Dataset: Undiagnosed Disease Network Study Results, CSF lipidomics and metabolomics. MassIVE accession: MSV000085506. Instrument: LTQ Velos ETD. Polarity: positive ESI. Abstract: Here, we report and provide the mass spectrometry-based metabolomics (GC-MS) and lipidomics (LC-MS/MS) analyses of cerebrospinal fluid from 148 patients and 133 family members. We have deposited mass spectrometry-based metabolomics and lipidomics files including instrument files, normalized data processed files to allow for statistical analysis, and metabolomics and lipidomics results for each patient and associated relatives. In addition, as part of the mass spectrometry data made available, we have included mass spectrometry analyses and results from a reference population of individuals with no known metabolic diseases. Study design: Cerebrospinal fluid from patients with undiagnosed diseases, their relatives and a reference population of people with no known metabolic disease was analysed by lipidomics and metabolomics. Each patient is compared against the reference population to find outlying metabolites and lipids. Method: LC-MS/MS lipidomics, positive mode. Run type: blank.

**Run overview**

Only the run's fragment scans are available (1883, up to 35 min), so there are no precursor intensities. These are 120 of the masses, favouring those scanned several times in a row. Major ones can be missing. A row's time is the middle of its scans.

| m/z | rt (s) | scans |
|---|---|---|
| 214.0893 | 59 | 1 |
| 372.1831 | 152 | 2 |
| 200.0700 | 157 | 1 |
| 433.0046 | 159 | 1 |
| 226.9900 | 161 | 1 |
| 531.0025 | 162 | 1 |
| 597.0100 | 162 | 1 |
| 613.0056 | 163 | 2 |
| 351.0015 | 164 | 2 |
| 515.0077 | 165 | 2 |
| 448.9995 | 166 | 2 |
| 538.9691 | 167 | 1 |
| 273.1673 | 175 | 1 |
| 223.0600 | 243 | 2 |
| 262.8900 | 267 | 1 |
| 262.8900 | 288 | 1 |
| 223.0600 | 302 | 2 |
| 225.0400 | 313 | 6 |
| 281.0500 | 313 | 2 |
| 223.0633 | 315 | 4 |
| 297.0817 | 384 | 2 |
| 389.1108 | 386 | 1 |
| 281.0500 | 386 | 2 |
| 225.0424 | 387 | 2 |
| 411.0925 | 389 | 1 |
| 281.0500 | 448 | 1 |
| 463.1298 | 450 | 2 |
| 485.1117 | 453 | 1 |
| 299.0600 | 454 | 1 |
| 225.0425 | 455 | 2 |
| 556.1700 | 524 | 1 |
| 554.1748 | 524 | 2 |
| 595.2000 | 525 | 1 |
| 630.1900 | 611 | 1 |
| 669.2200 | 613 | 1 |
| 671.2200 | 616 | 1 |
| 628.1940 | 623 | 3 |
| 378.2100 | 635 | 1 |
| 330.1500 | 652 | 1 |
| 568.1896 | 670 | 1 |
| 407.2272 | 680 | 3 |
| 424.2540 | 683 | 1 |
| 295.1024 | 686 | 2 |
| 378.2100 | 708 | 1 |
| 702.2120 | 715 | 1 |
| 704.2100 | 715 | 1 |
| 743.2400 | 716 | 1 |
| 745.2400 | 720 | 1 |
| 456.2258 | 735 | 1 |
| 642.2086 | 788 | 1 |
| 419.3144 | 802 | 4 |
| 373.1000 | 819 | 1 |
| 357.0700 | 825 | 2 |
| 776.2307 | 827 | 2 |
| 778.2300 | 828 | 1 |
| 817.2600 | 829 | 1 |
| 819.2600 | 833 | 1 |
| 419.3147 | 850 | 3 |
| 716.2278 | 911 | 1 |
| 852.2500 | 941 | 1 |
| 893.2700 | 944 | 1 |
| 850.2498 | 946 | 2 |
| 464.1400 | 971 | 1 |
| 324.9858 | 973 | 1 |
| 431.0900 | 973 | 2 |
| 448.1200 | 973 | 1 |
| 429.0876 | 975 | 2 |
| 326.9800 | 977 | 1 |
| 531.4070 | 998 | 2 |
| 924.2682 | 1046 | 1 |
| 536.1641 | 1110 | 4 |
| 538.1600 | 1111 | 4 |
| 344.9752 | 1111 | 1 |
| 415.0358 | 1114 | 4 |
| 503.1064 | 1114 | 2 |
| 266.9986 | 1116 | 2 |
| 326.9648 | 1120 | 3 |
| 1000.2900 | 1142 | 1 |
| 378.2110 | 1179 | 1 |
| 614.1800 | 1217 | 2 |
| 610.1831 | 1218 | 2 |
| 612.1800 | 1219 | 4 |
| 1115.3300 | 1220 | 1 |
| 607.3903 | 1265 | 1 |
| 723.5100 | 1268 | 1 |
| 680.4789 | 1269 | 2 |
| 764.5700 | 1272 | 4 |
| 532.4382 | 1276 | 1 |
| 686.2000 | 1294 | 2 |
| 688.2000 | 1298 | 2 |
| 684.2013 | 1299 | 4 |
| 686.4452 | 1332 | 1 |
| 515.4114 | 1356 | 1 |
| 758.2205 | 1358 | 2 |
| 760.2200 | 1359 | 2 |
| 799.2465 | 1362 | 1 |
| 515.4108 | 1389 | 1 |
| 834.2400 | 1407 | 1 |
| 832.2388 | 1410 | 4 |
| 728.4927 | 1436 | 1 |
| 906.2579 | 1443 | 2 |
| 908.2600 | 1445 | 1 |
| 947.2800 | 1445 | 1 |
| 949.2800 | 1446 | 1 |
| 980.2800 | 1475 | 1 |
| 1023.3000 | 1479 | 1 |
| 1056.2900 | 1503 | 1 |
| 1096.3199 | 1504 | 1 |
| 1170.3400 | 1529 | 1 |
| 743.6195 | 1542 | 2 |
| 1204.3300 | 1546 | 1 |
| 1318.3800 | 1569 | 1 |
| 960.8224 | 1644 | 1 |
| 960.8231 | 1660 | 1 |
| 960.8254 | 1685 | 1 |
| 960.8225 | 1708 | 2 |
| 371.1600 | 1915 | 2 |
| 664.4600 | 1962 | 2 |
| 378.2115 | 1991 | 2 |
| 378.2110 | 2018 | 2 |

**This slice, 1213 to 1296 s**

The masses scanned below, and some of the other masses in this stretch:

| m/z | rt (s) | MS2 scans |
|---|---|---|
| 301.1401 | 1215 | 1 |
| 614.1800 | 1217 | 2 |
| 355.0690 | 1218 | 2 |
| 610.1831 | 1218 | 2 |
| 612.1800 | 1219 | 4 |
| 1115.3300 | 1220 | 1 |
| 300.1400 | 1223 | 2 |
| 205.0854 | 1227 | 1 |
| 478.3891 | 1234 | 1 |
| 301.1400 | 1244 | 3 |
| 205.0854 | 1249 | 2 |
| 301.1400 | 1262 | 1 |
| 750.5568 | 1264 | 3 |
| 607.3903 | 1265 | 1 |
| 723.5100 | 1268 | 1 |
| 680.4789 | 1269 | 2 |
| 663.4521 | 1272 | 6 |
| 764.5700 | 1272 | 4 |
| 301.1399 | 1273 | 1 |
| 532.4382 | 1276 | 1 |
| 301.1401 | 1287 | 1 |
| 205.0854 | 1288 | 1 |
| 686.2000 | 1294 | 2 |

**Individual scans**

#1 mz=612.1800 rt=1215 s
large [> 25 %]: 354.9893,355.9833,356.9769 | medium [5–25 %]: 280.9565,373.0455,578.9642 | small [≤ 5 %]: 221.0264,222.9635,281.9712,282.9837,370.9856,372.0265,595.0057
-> Reads as siloxane background ion. A better scan would help confirm this. Estimated probability 0.92.

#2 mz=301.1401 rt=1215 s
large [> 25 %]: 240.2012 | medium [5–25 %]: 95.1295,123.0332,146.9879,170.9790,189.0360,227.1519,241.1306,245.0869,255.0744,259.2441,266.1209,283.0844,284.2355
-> The ion is C16H22NaO4+. This ion alone may not settle the call.

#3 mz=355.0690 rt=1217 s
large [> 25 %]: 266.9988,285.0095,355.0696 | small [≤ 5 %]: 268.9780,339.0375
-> Reads as siloxane background ion. Estimated probability 0.95.

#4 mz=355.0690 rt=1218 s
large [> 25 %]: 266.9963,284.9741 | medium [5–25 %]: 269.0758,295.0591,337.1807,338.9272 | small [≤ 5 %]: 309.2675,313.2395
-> Reads as siloxane background ion. A better scan would help confirm this. Estimated probability 0.93.

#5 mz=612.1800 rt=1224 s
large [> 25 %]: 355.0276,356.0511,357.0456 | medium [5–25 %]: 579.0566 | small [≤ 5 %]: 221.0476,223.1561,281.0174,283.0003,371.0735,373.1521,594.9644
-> Reads as siloxane background ion. A better scan would help confirm this. Estimated probability 0.93.

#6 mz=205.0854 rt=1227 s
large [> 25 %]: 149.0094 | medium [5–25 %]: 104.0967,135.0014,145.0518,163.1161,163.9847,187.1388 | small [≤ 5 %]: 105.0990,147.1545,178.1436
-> The ion is C12H13O3+. A better scan would help confirm this. Some main peaks are unassigned, so the spectrum may be mixed.

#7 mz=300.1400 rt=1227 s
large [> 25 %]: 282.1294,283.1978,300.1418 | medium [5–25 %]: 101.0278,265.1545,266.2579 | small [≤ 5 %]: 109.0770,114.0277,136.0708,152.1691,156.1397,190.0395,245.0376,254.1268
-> Losses from the precursor: H2O to 282.1294. Low-mass fragments fit 156.1397 C9H18NO+, 109.0770 C6H9N2+.

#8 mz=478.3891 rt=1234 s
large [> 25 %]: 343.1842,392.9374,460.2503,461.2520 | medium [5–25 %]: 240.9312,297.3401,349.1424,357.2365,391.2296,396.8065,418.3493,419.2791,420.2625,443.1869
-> Ion formula probably C29H52NO4+. Some main peaks are unassigned, so the spectrum may be mixed.

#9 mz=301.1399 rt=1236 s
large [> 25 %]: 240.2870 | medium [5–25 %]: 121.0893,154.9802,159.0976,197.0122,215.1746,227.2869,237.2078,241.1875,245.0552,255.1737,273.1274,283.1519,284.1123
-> The ion is C16H22NaO4+. This ion alone may not settle the call.

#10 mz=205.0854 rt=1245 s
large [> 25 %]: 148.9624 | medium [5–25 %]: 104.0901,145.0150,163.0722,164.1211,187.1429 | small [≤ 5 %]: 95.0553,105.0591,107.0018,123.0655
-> Ion formula probably C12H13O3+. A better scan would help confirm this. Some main peaks are unassigned, so the spectrum may be mixed.

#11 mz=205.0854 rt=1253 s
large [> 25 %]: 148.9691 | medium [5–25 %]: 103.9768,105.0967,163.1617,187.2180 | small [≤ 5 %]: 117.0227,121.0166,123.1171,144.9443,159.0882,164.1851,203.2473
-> Ion formula probably C12H13O3+. A better scan would help confirm this. Some main peaks are unassigned, so the spectrum may be mixed.

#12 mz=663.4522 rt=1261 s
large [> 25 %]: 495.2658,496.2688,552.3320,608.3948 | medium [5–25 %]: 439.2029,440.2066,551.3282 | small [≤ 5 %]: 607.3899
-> Likely Tris(2,4-di-tert-butylphenyl)phosphate, CC(C)(C)c1ccc(OP(=O)(Oc2ccc(C(C)(C)C)cc2C(C)(C)C)Oc2ccc(C(C)(C)C)cc2C(C)(C)C)c(C(C)(C)C)c1 (C42H63O4P, [M+H]+).

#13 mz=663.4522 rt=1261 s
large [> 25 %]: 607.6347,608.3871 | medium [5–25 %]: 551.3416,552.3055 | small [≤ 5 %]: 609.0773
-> The ion is C42H64O4P+. A better scan would help confirm this. Some main peaks are unassigned, so the spectrum may be mixed.

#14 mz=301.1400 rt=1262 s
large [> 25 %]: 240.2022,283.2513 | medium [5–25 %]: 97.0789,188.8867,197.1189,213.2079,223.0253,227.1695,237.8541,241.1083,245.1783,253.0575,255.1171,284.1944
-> The ion is C16H22NaO4+. This ion alone may not settle the call.

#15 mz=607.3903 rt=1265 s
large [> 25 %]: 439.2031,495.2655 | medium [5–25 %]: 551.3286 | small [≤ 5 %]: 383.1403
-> C38H56O4P+; most likely C38H55O4P as [M+H]+. No structure assigned. Estimated probability 0.88. Class: Organic phosphoric acids and derivatives.
Fragment ions: 551.3286 C34H48O4P+ loss of C4H8; 495.2655 C30H40O4P+; 439.2031 C26H32O4P+
Candidates for C38H55O4P [M+H]+, with the chance of each: CC(C)(C)c1ccc(OP(=O)(Oc2ccc(C(C)(C)C)cc2C(C)(C)C)Oc2ccc(C(C)(C)C)cc2C(C)(C)C)cc1 (in silico) (0.16); (2-tert-butylphenyl) bis(2,4-ditert-butylphenyl) phosphate, CC(C)(C)c1ccc(OP(=O)(Oc2ccccc2C(C)(C)C)Oc2ccc(C(C)(C)C)cc2C(C)(C)C)c(C(C)(C)C)c1 (0.04); something else (0.80)

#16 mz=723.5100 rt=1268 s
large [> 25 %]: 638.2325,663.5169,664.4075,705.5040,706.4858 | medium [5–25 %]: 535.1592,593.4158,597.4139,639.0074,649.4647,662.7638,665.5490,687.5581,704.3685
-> Losses from the precursor: NH3 to 706.4858, H2O to 705.5040.

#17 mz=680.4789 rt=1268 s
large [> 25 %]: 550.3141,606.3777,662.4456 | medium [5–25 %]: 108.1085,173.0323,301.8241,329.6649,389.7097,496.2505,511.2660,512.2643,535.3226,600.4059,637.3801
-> Ion formula probably C42H67NO4P+. This ion alone may not settle the call.

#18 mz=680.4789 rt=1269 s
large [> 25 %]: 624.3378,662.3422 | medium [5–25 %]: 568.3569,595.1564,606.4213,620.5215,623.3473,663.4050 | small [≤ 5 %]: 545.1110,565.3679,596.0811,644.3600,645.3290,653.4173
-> Ion formula probably C42H67NO4P+. This ion alone may not settle the call. Some main peaks are unassigned, so the spectrum may be mixed.

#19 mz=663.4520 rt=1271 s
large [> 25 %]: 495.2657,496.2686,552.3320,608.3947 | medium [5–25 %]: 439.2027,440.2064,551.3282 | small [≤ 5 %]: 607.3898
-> Likely Tris(2,4-di-tert-butylphenyl)phosphate, CC(C)(C)c1ccc(OP(=O)(Oc2ccc(C(C)(C)C)cc2C(C)(C)C)Oc2ccc(C(C)(C)C)cc2C(C)(C)C)c(C(C)(C)C)c1 (C42H63O4P, [M+H]+).

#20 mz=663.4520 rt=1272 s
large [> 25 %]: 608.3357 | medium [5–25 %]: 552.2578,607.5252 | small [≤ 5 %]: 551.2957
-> The ion is C42H64O4P+. A better scan would help confirm this. Some main peaks are unassigned, so the spectrum may be mixed.

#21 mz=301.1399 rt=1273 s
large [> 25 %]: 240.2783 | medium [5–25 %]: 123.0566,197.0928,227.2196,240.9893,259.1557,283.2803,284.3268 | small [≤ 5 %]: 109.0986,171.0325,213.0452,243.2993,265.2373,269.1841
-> Ion formula probably C16H22NaO4+. A better scan would help confirm this.

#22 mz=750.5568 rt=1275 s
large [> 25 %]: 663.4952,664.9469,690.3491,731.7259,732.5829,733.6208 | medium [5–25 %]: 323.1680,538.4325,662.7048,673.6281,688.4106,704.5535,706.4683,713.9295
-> Losses from the precursor: CH2O2 to 704.5535.

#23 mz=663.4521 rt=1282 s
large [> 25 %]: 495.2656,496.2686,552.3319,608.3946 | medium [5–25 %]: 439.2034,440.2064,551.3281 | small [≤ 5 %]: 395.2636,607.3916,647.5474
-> Likely Tris(2,4-di-tert-butylphenyl)phosphate, CC(C)(C)c1ccc(OP(=O)(Oc2ccc(C(C)(C)C)cc2C(C)(C)C)Oc2ccc(C(C)(C)C)cc2C(C)(C)C)c(C(C)(C)C)c1 (C42H63O4P, [M+H]+).

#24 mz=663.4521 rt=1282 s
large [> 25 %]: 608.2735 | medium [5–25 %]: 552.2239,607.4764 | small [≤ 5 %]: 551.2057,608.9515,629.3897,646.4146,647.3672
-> The ion is C42H64O4P+. A better scan would help confirm this. Some main peaks are unassigned, so the spectrum may be mixed.

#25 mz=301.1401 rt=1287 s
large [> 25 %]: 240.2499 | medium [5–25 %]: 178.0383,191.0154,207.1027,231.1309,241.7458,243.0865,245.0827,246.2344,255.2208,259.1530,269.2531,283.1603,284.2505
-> Ion formula probably C16H22NaO4+. A better scan would help confirm this.

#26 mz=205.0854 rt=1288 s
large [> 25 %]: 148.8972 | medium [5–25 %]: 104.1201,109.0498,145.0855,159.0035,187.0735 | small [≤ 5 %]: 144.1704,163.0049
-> Ion formula probably C12H13O3+. A better scan would help confirm this. Some main peaks are unassigned, so the spectrum may be mixed.

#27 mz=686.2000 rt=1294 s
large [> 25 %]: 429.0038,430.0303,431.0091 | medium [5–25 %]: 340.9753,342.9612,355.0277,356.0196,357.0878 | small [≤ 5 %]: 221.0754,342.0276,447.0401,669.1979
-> Reads as siloxane background ion. A better scan would help confirm this. Estimated probability 0.93.

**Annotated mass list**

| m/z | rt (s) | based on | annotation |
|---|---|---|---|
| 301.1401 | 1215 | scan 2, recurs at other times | probably C16H22NaO4+ (perhaps background, or a peak's tail) |
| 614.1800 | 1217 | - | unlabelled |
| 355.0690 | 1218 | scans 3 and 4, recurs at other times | probably a siloxane background ion (perhaps background, or a peak's tail) |
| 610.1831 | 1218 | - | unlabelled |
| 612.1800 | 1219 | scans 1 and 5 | probably a siloxane background ion |
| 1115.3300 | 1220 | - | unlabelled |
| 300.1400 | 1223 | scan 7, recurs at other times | unlabelled (perhaps background, or a peak's tail) |
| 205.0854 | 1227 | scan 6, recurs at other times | probably C12H13O3+ (the spectrum may be mixed) (perhaps background, or a peak's tail) |
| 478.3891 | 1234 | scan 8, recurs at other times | tentatively C29H52NO4+ (the spectrum may be mixed) (perhaps background, or a peak's tail) |
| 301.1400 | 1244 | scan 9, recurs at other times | probably C16H22NaO4+ (perhaps background, or a peak's tail) |
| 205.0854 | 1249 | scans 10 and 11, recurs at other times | tentatively C12H13O3+ (the spectrum may be mixed) (perhaps background, or a peak's tail) |
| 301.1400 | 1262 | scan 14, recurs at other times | probably C16H22NaO4+ (perhaps background, or a peak's tail) |
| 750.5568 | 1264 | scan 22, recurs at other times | unlabelled (perhaps background, or a peak's tail) |
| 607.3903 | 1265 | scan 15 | probably C38H55O4P [M+H]+ |
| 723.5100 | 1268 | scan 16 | unlabelled |
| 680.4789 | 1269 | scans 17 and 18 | tentatively C42H67NO4P+ |
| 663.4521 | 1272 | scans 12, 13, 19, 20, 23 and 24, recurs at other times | likely Tris(2,4-di-tert-butylphenyl)phosphate, C42H63O4P [M+H]+, usually a lab contaminant (perhaps background, or a peak's tail) |
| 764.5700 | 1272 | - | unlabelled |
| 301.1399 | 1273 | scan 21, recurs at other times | tentatively C16H22NaO4+ (perhaps background, or a peak's tail) |
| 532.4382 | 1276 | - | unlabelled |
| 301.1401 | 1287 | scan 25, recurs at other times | tentatively C16H22NaO4+ (perhaps background, or a peak's tail) |
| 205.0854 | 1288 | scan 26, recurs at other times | tentatively C12H13O3+ (the spectrum may be mixed) (perhaps background, or a peak's tail) |
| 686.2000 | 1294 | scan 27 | probably a siloxane background ion |